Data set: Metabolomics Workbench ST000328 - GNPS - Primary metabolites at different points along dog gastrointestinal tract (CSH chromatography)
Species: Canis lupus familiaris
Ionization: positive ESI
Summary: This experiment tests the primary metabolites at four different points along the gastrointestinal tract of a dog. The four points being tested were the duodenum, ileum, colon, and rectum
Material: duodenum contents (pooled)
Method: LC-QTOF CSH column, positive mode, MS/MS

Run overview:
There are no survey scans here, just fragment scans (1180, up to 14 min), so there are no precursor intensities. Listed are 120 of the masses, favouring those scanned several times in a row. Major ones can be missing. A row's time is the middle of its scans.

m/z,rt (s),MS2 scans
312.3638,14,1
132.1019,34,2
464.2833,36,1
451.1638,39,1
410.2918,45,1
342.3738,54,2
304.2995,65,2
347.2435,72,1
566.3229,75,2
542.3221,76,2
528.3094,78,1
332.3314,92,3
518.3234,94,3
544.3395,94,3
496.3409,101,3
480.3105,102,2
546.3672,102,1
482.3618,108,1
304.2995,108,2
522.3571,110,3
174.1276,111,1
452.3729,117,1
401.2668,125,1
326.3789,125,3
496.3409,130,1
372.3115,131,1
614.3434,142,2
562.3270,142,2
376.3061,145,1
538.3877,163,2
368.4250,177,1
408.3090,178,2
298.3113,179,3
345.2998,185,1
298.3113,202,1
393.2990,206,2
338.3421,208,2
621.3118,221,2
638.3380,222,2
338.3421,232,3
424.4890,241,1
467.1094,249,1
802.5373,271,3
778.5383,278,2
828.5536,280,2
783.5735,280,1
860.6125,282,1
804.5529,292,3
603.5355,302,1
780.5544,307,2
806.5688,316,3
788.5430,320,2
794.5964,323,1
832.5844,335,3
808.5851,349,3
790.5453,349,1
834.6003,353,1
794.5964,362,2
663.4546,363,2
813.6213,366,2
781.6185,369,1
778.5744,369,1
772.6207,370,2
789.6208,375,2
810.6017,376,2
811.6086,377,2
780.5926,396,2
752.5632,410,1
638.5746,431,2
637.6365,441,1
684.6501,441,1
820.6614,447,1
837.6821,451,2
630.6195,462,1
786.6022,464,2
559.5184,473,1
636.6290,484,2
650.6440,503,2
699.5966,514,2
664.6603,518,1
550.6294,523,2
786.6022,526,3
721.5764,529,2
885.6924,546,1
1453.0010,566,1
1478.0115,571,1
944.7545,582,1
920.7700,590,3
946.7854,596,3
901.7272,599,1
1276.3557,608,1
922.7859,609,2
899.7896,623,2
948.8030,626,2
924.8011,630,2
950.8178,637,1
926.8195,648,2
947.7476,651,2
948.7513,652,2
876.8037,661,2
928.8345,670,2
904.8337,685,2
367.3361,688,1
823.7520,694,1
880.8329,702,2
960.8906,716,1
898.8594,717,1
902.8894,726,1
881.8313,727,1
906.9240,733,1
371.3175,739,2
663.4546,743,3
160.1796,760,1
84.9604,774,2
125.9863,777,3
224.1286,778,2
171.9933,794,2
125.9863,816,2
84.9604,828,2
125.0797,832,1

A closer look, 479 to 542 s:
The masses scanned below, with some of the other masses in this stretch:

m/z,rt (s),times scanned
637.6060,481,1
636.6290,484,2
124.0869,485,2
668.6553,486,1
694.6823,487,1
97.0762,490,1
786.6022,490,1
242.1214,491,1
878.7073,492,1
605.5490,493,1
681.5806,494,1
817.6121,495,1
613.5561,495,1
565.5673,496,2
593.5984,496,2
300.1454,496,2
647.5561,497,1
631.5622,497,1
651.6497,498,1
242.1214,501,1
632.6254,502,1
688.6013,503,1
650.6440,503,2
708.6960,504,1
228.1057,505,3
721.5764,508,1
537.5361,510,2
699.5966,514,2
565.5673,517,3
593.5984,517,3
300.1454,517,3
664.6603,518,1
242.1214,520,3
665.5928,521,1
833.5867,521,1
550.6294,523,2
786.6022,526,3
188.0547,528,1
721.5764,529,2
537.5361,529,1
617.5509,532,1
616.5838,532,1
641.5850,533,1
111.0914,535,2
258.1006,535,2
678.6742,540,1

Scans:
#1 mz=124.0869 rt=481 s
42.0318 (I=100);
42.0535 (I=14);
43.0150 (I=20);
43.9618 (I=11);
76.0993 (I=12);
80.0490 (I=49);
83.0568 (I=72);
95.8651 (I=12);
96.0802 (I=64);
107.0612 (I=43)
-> Composition C6H10N3+; not identified further. Much of the strong signal is not assigned to this ion.

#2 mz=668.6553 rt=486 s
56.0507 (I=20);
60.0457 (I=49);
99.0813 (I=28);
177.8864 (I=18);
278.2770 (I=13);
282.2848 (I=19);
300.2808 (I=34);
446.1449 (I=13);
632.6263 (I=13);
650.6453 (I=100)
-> Ion C42H86NO4+, likely [M+H]+ of C42H85NO4; structure open. Estimated probability 0.78. Class: Sphingolipids.
Annotated peaks: 650.6453: C42H84NO3+ (H2O lost); 300.2808: C22H36+•; 99.0813: C6H11O+

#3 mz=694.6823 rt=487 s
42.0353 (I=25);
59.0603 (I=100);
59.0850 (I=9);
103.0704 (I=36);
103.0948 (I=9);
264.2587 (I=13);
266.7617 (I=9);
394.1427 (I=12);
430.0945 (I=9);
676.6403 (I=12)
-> Low-mass fragments fit 59.0850 C4H11+, 59.0603 C2H7N2+. Formula: undetermined. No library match.

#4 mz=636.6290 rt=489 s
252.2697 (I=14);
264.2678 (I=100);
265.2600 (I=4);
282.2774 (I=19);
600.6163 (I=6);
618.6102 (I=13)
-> Fragments are those of a ceramide. Mass fits Cer 18:1;O2/23:0, C41H81NO3, as [M+H]+.
Annotated peaks: 264.2678: C18H34N+; 252.2697: C17H34N+

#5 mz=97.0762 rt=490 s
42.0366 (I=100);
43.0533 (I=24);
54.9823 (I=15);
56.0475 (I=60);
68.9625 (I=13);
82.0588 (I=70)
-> Composition C5H9N2+; not identified further. Much of the strong signal is not assigned to this ion.

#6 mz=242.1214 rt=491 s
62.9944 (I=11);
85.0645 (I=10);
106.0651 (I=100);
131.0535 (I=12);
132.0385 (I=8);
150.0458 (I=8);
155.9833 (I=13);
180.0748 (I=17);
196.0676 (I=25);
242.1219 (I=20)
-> Low-mass fragments fit 106.0651 C7H8N+. Tentative formulas, best first: C12H20NO2S+ 0.19. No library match.

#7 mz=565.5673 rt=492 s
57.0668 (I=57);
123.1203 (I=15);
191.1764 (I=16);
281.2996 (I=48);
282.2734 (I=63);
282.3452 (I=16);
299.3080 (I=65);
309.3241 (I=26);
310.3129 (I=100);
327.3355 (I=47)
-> Ion formula probably C36H73N2O2+.

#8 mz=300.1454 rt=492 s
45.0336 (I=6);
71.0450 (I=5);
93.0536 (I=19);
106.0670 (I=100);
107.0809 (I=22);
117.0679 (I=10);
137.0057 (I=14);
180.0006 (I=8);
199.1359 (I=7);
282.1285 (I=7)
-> Low-mass fragments fit 107.0809 C3H11N2O2+, 45.0336 C2H5O+. Formula: undetermined. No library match.

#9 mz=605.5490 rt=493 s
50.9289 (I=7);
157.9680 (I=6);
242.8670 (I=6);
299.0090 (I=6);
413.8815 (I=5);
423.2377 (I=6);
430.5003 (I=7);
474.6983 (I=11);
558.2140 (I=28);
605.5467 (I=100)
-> Reads as inorganic or metal-containing ion. Estimated probability 0.65.

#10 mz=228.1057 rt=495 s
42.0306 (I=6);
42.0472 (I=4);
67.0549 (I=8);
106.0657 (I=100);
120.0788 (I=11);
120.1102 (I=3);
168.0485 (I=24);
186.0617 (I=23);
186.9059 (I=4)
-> Ion formula probably C11H18NO2S+. Estimated probability 0.64.
Annotated peaks: 168.0485: C8H10NOS+ (C3H8O lost); 106.0657: C7H8N+; 67.0549: C5H7+

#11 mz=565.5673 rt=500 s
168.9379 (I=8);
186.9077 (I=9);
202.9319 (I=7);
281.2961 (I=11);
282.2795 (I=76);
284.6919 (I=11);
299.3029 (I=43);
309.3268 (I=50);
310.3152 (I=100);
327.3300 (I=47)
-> Ion formula probably C36H73N2O2+. This scan alone may not settle the call.

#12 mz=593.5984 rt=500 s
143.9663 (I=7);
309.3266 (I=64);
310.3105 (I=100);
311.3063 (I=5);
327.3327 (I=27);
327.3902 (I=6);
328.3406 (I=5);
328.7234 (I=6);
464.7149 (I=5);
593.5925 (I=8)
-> [M+H]+ of C38H76N2O2; a weak lead is CCCCCCCCCCCCCCCCCC(=O)NCCNC(=O)CCCCCCCCCCCCCCCCC or something close to it. Estimated probability 0.61. Class: Fatty Acyls. This scan alone may not settle the call.
Annotated peaks: 593.5925: C38H77N2O2+ precursor; 311.3063: C19H39N2O+; 310.3105: C20H40NO+; 309.3266: C20H41N2+

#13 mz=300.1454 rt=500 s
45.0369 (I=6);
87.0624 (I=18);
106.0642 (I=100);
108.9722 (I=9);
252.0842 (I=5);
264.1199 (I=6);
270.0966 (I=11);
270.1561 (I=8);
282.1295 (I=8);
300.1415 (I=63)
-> Tentative formulas, best first: C14H22NO6+ 0.10. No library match.

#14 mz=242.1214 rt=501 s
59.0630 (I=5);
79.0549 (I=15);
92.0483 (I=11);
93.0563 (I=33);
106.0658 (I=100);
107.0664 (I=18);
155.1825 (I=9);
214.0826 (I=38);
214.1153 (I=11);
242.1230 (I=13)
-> Low-mass fragments fit 106.0658 C7H8N+, 79.0549 C6H7+. Formula: undetermined. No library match.

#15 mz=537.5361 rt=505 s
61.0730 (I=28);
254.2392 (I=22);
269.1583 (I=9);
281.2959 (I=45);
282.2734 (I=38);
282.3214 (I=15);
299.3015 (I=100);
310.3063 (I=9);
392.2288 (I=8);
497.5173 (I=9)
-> Ion formula probably C34H69N2O2+. Much of the strong signal is not assigned to this ion.

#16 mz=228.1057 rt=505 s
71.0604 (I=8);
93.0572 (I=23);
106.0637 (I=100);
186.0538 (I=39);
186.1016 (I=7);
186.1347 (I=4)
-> Ion formula probably C11H18NO2S+. The call may need more than this one scan.

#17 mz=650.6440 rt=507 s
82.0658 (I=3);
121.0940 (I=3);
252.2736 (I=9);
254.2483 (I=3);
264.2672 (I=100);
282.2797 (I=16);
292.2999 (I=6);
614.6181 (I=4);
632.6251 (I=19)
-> Level 3: Cer 18:1;O2/24:0 | C42H83NO3 | [M+H]+.
Annotated peaks: 292.2999: C20H38N+; 282.2797: C18H36NO+; 264.2672: C18H34N+

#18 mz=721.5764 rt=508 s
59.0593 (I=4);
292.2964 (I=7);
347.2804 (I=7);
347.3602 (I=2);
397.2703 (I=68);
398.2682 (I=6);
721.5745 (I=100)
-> Ion formula probably C42H82NaO5S+. Another ion of the same compound would help confirm this.

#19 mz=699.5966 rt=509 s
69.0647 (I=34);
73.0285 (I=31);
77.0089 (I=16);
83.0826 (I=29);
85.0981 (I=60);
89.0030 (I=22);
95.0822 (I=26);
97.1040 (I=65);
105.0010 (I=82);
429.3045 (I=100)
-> Ion formula probably C42H83O5S+. This scan alone may not settle the call.

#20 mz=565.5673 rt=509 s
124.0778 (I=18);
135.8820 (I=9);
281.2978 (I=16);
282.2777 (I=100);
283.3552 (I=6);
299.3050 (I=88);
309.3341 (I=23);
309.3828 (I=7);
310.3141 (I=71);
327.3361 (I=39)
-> [M+H]+ of C36H72N2O2; a weak lead is N-[2-(hexadecanoylamino)ethyl]octadecanamide, CCCCCCCCCCCCCCCCCC(=O)NCCNC(=O)CCCCCCCCCCCCCCC or something close to it. This scan alone may not settle the call. Estimated probability 0.69.
Annotated peaks: 327.3361: C20H43N2O+; 299.3050: C18H39N2O+; 282.2777: C18H36NO+

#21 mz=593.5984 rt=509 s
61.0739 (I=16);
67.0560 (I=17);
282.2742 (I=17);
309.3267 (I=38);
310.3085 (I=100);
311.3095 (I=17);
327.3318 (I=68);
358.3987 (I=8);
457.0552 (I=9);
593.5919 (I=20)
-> Ion formula probably C38H77N2O2+. This scan alone may not settle the call.

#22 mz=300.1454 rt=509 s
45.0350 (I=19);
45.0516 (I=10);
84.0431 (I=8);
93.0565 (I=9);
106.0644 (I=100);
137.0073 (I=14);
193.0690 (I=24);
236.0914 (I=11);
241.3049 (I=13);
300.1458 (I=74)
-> Low-mass fragments fit 106.0644 C7H8N+. Tentative formulas, best first: C14H22NO6+ 0.19. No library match.

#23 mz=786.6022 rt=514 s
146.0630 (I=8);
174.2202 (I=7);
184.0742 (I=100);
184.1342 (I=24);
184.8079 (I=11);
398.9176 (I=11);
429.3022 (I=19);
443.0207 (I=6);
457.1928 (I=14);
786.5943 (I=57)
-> Fragments are those of a phosphatidylcholine. Mass fits PC 36:2, C44H84NO8P, as [M+H]+.
Annotated peaks: 786.5943: C44H85NO8P+ precursor; 184.1342: C10H18NO2+; 184.0742: C5H15NO4P+

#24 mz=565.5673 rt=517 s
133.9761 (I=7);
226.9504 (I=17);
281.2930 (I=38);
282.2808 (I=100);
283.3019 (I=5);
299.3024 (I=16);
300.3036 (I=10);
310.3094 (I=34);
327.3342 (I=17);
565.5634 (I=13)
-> [M+H]+ of C36H72N2O2; a weak lead is N-[2-(hexadecanoylamino)ethyl]octadecanamide, CCCCCCCCCCCCCCCCCC(=O)NCCNC(=O)CCCCCCCCCCCCCCC or something close to it. This scan alone may not settle the call. Estimated probability 0.69.
Annotated peaks: 565.5634: C36H73N2O2+ precursor; 310.3094: C20H40NO+; 282.2808: C18H36NO+

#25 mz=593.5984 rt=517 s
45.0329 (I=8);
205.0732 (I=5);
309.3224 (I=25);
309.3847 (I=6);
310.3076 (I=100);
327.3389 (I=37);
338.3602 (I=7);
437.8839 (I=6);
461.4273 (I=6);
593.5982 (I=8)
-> Ion formula probably C38H77N2O2+. This scan alone may not settle the call.

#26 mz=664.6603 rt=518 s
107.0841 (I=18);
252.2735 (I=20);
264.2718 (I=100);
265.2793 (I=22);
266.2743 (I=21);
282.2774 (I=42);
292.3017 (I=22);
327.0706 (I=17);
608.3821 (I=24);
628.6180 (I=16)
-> Composition C43H86NO3+; not identified further. Much of the strong signal is not assigned to this ion.

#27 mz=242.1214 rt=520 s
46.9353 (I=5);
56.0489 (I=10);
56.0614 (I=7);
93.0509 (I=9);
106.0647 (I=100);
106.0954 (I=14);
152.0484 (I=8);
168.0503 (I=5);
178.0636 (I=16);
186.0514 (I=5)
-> Low-mass fragments fit 106.0647 C7H8N+, 56.0489 C3H6N+. Tentative formulas, best first: C12H20NO2S+ 0.16. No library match.

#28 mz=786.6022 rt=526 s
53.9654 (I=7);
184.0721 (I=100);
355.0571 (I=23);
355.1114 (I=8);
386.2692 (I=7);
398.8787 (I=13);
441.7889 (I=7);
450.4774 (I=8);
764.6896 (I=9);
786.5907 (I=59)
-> phosphatidylcholine; PC 36:2; C44H84NO8P; [M+H]+.

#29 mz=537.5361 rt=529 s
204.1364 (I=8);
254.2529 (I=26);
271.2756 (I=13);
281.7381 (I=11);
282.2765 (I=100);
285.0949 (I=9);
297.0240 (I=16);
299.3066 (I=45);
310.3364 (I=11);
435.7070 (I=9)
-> Ion formula probably C34H69N2O2+.

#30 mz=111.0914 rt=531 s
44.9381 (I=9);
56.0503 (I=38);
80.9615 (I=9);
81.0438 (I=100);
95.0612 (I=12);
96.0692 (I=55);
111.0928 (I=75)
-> Composition C6H11N2+; not identified further. Estimated probability 1.00. Class: Azoles.
Annotated peaks: 111.0928: C6H11N2+ precursor; 95.0612: C5H7N2+ (CH4 lost); 81.0438: C4H5N2+ (C2H6 lost); 56.0503: C3H6N+ (C3H5N lost)

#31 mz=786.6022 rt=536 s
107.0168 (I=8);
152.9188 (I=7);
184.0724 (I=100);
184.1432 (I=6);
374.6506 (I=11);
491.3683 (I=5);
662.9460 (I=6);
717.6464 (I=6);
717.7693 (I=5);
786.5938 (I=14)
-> phosphatidylcholine; PC 36:2; C44H84NO8P; [M+H]+. Only the total of carbons and double bonds is known.
Annotated peaks: 786.5938: C44H85NO8P+ precursor; 184.0724: C5H15NO4P+

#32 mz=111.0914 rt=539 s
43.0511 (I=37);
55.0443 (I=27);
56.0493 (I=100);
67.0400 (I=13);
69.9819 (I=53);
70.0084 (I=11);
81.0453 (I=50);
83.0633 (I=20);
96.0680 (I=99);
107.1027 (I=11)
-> Composition C6H11N2+; not identified further. Estimated probability 1.00. Class: Azoles.
Annotated peaks: 81.0453: C4H5N2+ (C2H6 lost); 56.0493: C3H6N+ (C3H5N lost)

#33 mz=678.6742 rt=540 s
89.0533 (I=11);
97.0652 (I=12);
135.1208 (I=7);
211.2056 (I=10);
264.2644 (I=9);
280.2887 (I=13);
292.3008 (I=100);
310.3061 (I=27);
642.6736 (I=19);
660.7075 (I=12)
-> Probably Cer 44:1;O2, C44H87NO3, as [M+H]+. Estimated probability 0.76.
Annotated peaks: 292.3008: C20H38N+; 211.2056: C14H27O+; 97.0652: C6H9O+

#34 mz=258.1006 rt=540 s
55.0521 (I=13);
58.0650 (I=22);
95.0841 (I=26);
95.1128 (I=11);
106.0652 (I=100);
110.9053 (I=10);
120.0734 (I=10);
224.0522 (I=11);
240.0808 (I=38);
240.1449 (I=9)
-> Low-mass fragments fit 106.0652 C7H8N+, 58.0650 C3H8N+. Formula: undetermined. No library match.

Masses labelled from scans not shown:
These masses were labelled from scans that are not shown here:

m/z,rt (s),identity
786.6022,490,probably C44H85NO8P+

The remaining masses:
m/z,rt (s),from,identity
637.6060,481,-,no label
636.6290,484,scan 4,"Cer 18:1;O2/23:0, C41H81NO3 [M+H]+"
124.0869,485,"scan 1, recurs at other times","probably C6H10N3+ (the spectrum may be mixed) (perhaps background, or a peak's tail)"
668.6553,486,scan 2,probably C42H85NO4 [M+H]+
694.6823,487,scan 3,no label
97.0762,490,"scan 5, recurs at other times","probably C5H9N2+ (the spectrum may be mixed) (perhaps background, or a peak's tail)"
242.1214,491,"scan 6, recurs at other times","no label (perhaps background, or a peak's tail)"
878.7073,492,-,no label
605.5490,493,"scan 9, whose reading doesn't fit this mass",no label
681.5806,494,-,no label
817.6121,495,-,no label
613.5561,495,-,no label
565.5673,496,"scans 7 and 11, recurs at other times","tentatively C36H73N2O2+ (perhaps background, or a peak's tail)"
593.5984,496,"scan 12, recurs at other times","tentatively CCCCCCCCCCCCCCCCCC(=O)NCCNC(=O)CCCCCCCCCCCCCCCCC or an isomer, C38H76N2O2 [M+H]+, usually a lab contaminant (perhaps background, or a peak's tail)"
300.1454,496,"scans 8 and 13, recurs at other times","no label (perhaps background, or a peak's tail)"
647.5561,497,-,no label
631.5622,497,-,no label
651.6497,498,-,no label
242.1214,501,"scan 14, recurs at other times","no label (perhaps background, or a peak's tail)"
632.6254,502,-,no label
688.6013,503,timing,probably [M+K]+ of the molecule that gives 650.6440 (Cer 18:1;O2/24:0)
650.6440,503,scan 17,"Cer 18:1;O2/24:0, C42H83NO3 [M+H]+"
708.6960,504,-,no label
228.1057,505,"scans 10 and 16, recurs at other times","tentatively C11H18NO2S+ (perhaps background, or a peak's tail)"
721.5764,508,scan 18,tentatively C42H82NaO5S+
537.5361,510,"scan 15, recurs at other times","tentatively C34H69N2O2+ (the spectrum may be mixed) (perhaps background, or a peak's tail)"
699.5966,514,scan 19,tentatively C42H83O5S+
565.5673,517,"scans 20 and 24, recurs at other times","tentatively N-[2-(hexadecanoylamino)ethyl]octadecanamide or an isomer, C36H72N2O2 [M+H]+, usually a lab contaminant (perhaps background, or a peak's tail)"
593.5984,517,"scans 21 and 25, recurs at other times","tentatively C38H77N2O2+ (perhaps background, or a peak's tail)"
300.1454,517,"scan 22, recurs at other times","no label (perhaps background, or a peak's tail)"
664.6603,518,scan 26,probably C43H86NO3+ (the spectrum may be mixed)
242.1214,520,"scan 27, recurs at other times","no label (perhaps background, or a peak's tail)"
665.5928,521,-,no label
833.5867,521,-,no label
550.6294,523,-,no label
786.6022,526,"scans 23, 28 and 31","PC 36:2, C44H84NO8P [M+H]+"
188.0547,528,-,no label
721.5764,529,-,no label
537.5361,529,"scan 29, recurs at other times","tentatively C34H69N2O2+ (perhaps background, or a peak's tail)"
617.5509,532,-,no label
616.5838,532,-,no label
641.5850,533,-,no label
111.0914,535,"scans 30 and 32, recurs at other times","C6H11N2+ (perhaps background, or a peak's tail)"
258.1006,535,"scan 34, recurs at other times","no label (perhaps background, or a peak's tail)"
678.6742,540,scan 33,"likely Cer 44:1;O2, C44H87NO3 [M+H]+"

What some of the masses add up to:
- At 503 s, 2 masses probably come from one molecule, Cer 18:1;O2/24:0 (C42H83NO3): 650.6440 [M+H]+ and 688.6013 [M+K]+.